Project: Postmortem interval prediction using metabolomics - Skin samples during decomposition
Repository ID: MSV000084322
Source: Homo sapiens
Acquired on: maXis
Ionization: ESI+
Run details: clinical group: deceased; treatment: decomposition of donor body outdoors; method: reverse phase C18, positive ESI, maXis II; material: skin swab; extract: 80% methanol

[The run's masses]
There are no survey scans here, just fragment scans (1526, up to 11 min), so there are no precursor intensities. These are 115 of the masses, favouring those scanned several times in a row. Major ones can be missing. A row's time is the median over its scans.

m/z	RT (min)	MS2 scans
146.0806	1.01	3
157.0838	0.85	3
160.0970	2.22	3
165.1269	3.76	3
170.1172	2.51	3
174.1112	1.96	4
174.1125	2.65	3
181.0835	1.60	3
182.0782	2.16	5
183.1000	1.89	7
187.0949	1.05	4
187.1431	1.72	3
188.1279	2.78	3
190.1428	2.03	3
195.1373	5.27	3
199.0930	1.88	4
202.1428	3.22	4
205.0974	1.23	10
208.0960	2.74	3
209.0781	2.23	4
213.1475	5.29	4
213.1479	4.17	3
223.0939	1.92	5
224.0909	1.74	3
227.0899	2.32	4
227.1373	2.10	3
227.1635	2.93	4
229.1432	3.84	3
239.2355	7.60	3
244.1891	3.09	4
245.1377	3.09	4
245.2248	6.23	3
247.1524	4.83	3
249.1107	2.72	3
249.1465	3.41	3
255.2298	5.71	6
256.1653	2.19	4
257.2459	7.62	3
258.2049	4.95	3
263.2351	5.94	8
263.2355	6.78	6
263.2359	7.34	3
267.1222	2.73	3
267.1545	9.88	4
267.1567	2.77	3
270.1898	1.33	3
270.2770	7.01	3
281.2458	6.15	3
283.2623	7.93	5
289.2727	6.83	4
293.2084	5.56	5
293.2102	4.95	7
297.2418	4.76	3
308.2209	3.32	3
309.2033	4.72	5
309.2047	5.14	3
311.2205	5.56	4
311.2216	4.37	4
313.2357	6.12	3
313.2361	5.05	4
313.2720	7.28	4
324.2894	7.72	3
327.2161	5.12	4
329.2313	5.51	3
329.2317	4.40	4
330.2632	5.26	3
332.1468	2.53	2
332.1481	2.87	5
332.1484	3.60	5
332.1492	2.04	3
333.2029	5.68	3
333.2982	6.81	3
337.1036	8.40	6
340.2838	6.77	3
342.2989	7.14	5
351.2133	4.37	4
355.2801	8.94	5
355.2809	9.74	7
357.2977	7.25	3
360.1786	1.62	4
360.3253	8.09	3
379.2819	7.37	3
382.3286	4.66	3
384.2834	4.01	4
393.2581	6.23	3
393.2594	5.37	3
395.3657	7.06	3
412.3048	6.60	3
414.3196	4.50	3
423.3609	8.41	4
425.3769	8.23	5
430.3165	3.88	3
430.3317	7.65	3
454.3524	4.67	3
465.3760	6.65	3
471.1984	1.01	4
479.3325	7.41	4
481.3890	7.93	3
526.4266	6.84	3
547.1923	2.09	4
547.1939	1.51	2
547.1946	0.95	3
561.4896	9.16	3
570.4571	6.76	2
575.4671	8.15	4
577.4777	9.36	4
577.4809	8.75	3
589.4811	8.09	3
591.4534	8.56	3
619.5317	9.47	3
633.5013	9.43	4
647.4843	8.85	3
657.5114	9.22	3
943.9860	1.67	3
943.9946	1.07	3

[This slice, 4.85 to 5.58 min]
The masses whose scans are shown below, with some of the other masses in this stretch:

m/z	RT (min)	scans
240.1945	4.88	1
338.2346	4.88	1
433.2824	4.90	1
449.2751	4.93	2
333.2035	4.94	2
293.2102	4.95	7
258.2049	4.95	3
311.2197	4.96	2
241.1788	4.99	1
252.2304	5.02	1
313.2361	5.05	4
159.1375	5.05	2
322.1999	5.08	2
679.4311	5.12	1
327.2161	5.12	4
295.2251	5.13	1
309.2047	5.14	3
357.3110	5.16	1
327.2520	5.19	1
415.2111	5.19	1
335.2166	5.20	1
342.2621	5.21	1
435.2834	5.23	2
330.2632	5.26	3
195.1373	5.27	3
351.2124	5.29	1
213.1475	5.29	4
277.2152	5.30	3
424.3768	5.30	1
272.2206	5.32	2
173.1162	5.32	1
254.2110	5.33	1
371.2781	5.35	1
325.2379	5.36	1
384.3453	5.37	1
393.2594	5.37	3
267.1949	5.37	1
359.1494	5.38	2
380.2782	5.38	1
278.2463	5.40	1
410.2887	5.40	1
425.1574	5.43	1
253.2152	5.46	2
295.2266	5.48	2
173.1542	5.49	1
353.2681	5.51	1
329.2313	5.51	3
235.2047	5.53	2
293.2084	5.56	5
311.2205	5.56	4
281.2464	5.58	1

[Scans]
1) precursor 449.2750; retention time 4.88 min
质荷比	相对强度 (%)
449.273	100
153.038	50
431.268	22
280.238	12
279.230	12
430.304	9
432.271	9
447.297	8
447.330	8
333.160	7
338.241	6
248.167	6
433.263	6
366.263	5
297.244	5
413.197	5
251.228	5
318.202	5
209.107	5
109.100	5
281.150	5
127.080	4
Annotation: Mass differences fit H2O to 431.268. Ranked ion formulas (unconfirmed): C23H37N4O5+, score 0.16. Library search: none.

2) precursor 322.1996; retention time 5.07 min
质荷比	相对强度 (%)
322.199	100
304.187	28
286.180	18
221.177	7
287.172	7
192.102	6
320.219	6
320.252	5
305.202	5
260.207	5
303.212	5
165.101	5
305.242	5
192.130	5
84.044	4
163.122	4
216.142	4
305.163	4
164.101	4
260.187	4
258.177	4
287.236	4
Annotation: Mass differences fit 2 H2O to 286.180. Best ion formula, uncertain: C18H28NO4+. A better scan would help confirm this.

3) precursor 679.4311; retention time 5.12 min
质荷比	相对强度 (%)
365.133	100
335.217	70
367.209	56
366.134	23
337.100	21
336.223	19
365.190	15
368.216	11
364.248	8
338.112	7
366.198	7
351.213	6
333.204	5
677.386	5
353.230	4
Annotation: Ranked ion formulas (unconfirmed): C38H64O8P+, score 0.10. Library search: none.

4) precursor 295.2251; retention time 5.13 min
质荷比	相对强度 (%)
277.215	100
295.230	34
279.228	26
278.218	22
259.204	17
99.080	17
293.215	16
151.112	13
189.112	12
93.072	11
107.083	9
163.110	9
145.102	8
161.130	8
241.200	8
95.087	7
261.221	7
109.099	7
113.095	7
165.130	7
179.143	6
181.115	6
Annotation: Composition C18H31O3+; not identified further. (p = 1.00) Likely class: Fatty Acyls.

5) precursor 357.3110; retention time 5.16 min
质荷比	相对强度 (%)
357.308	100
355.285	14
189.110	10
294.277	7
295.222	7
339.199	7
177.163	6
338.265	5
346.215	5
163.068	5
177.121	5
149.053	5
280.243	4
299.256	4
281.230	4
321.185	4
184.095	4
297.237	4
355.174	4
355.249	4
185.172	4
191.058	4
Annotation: Formula: undetermined. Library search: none.

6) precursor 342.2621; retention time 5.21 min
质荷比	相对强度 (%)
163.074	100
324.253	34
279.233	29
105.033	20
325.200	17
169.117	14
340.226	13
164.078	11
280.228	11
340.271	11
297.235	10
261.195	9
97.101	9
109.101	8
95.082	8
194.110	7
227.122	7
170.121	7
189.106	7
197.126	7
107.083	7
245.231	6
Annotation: Mass differences fit H2O to 324.253. Best ion formula, uncertain: C19H36NO4+. (p = 0.85)

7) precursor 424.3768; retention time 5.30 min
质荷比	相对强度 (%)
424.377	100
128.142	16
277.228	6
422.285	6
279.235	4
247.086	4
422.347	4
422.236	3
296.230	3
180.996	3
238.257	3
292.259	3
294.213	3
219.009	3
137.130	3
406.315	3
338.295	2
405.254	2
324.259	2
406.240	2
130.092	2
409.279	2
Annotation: Fragments with one fitting formula: 128.142 C8H18N+. Formula: undetermined. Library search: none.

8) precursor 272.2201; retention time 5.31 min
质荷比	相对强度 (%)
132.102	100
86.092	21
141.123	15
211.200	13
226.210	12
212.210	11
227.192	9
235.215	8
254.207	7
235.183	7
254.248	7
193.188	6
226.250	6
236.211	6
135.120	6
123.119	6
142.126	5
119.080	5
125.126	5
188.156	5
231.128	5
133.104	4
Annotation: Likely formula C15H29NO3 ([M+H]+, ion C15H30NO3+). (p = 0.81) Likely class: Carboxylic acids and derivatives.

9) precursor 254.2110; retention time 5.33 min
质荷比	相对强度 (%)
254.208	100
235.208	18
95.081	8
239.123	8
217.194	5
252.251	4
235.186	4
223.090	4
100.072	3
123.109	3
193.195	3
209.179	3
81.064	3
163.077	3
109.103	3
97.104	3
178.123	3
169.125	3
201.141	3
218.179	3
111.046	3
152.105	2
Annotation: Composition C15H28NO2+; not identified further. Another ion of the same compound would help confirm this.

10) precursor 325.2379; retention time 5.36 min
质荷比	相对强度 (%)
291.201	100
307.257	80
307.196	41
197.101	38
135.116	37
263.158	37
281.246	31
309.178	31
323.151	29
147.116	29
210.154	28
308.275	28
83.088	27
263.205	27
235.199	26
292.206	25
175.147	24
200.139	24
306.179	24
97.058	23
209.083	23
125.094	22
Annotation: Best ion formula, uncertain: C19H33O4+. The call may need more than this one scan. Some main peaks are unassigned, so the spectrum may be mixed.

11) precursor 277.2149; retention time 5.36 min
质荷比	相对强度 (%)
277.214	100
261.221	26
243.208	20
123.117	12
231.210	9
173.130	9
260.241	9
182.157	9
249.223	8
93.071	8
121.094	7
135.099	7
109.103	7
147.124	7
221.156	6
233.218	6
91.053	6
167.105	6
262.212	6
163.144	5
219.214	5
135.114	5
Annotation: Mass differences fit CH2O2 to 231.210. Best ion formula, uncertain: C18H29O2+.

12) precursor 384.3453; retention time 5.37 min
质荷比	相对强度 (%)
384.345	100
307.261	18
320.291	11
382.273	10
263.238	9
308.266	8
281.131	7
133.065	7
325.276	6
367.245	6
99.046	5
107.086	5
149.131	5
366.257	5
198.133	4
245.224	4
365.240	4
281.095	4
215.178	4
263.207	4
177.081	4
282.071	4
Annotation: Mass differences fit C3H9N to 325.276. Best ion formula, uncertain: C23H46NO3+. A better scan would help confirm this.

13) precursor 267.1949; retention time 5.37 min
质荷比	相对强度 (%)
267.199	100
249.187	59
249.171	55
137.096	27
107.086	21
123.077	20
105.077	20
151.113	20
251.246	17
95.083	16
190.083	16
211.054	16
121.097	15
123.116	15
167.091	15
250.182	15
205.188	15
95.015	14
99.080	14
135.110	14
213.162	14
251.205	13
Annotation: Mass differences fit H2O to 249.187, 3 H2O to 213.162. Best ion formula, uncertain: C16H27O3+.

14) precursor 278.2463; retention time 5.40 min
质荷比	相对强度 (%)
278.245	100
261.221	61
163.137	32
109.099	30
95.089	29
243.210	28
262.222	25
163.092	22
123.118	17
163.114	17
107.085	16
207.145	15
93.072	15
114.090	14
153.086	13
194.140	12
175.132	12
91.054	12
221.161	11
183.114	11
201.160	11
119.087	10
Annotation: Mass differences fit NH3 to 261.221, H2O + NH3 to 243.210. Best ion formula, uncertain: C18H32NO+.

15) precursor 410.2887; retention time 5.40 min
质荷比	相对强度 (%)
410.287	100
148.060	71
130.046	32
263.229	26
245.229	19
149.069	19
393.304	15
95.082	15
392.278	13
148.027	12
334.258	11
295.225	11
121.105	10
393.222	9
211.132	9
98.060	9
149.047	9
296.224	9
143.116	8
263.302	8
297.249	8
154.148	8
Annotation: Mass differences fit H2O to 392.278. Composition C23H40NO5+; not identified further.

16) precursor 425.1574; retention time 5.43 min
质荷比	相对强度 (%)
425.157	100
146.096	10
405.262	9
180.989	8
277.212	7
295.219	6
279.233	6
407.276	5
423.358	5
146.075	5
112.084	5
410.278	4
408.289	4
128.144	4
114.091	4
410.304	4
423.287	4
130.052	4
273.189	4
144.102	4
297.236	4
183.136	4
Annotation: Best ion formula, uncertain: C22H26NaO7+. Another ion of the same compound would help confirm this.

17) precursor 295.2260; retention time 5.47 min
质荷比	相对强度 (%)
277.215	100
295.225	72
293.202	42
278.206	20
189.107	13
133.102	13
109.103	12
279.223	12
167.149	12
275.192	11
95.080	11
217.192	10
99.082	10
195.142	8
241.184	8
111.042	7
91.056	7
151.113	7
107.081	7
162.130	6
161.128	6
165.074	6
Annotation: Fragments: 277.215 C18H29O2+, 133.102 C10H13+, 109.103 C8H13+. Composition C18H31O3+; not identified further. (p = 0.98) Likely class: Fatty Acyls.

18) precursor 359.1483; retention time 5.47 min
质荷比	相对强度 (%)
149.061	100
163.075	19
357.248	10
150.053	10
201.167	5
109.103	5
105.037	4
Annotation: Assigned product ions: 163.075 C10H11O2+, 149.061 C9H9O2+. Best ion formula, uncertain: C20H23O6+. (p = 0.57).
Candidates for C20H22O6 [M+H]+, with the chance of each:
- Triethylene glycol dibenzoate, O=C(OCCOCCOCCOC(=O)c1ccccc1)c1ccccc1 21%
- other 79%

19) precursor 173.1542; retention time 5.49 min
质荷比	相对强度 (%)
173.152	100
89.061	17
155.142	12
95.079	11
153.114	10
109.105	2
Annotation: Likely formula C10H20O2 ([M+H]+, ion C10H21O2+). (p = 0.71).
Candidates for C10H20O2 [M+H]+, with the chance of each:
- Hexyl butyrate, CCCCCCOC(=O)CCC 25%
- Hexyl isobutyrate, CCCCCCOC(=O)C(C)C 5%
- other 70%

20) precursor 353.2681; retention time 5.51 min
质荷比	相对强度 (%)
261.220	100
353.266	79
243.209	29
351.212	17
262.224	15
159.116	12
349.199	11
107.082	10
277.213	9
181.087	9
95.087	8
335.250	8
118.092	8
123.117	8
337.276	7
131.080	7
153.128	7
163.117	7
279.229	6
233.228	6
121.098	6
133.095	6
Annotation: Likely formula C21H36O4 ([M+H]+, ion C21H37O4+). (p = 0.89)

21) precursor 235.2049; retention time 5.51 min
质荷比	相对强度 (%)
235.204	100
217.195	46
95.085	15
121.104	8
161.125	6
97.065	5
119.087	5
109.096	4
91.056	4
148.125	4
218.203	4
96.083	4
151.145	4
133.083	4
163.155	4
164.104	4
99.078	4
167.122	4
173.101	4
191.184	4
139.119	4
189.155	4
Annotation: Assigned ions: 217.195 C16H25+, 97.065 C6H9O+, 95.085 C7H11+. Composition C16H27O+; not identified further. (p = 0.92)

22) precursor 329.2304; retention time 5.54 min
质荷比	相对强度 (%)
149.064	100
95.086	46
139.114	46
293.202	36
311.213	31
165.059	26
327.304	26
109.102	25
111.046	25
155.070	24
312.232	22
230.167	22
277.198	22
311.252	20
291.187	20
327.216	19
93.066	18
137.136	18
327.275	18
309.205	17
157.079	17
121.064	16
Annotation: Best ion formula, uncertain: C18H33O5+. Another ion of the same compound would help confirm this. Some main peaks are unassigned, so the spectrum may be mixed.

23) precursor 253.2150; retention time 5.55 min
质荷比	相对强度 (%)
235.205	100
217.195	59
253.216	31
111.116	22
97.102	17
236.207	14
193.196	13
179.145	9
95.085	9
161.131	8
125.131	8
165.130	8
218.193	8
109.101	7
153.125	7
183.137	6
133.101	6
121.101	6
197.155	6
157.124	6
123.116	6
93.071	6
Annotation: Fragment formulas: 235.205 C16H27O+, 217.195 C16H25+. Composition C16H29O2+; not identified further. (p = 0.99)

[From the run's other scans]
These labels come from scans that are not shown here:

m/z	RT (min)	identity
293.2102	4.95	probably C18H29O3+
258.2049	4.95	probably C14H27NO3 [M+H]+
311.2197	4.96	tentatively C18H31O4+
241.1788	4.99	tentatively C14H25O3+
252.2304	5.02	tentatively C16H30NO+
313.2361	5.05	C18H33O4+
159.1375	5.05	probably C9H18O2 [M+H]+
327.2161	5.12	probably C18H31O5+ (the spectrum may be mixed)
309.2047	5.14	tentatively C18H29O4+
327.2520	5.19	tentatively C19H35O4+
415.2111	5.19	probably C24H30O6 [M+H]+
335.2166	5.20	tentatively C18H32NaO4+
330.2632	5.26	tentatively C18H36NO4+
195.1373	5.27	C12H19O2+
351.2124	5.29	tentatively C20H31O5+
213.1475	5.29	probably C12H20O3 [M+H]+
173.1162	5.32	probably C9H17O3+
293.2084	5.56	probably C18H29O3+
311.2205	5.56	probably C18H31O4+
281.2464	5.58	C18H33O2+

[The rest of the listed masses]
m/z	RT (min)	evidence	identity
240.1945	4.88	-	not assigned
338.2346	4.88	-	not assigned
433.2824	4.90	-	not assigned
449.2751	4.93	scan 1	not assigned
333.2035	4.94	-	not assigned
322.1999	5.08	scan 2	tentatively C18H28NO4+
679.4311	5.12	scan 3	not assigned
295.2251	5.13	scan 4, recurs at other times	C18H31O3+ (perhaps background, or a peak's tail)
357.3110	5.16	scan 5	not assigned
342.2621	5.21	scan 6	tentatively C19H36NO4+
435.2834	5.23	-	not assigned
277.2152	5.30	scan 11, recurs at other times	tentatively C18H29O2+ (perhaps background, or a peak's tail)
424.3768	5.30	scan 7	not assigned
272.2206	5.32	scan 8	probably C15H29NO3 [M+H]+
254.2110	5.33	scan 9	probably C15H28NO2+
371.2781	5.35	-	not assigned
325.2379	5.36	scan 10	tentatively C19H33O4+ (the spectrum may be mixed)
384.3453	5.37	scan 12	tentatively C23H46NO3+
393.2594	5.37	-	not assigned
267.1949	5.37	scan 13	tentatively C16H27O3+
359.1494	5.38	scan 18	tentatively C20H23O6+
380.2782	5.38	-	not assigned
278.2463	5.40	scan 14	tentatively C18H32NO+
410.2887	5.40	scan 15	probably C23H40NO5+
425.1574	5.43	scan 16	tentatively C22H26NaO7+
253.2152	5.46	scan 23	C16H29O2+
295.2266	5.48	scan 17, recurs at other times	C18H31O3+ (perhaps background, or a peak's tail)
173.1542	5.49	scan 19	probably C10H20O2 [M+H]+
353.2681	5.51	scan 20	probably C21H36O4 [M+H]+
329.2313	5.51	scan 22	tentatively C18H33O5+ (the spectrum may be mixed)
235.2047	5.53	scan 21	C16H27O+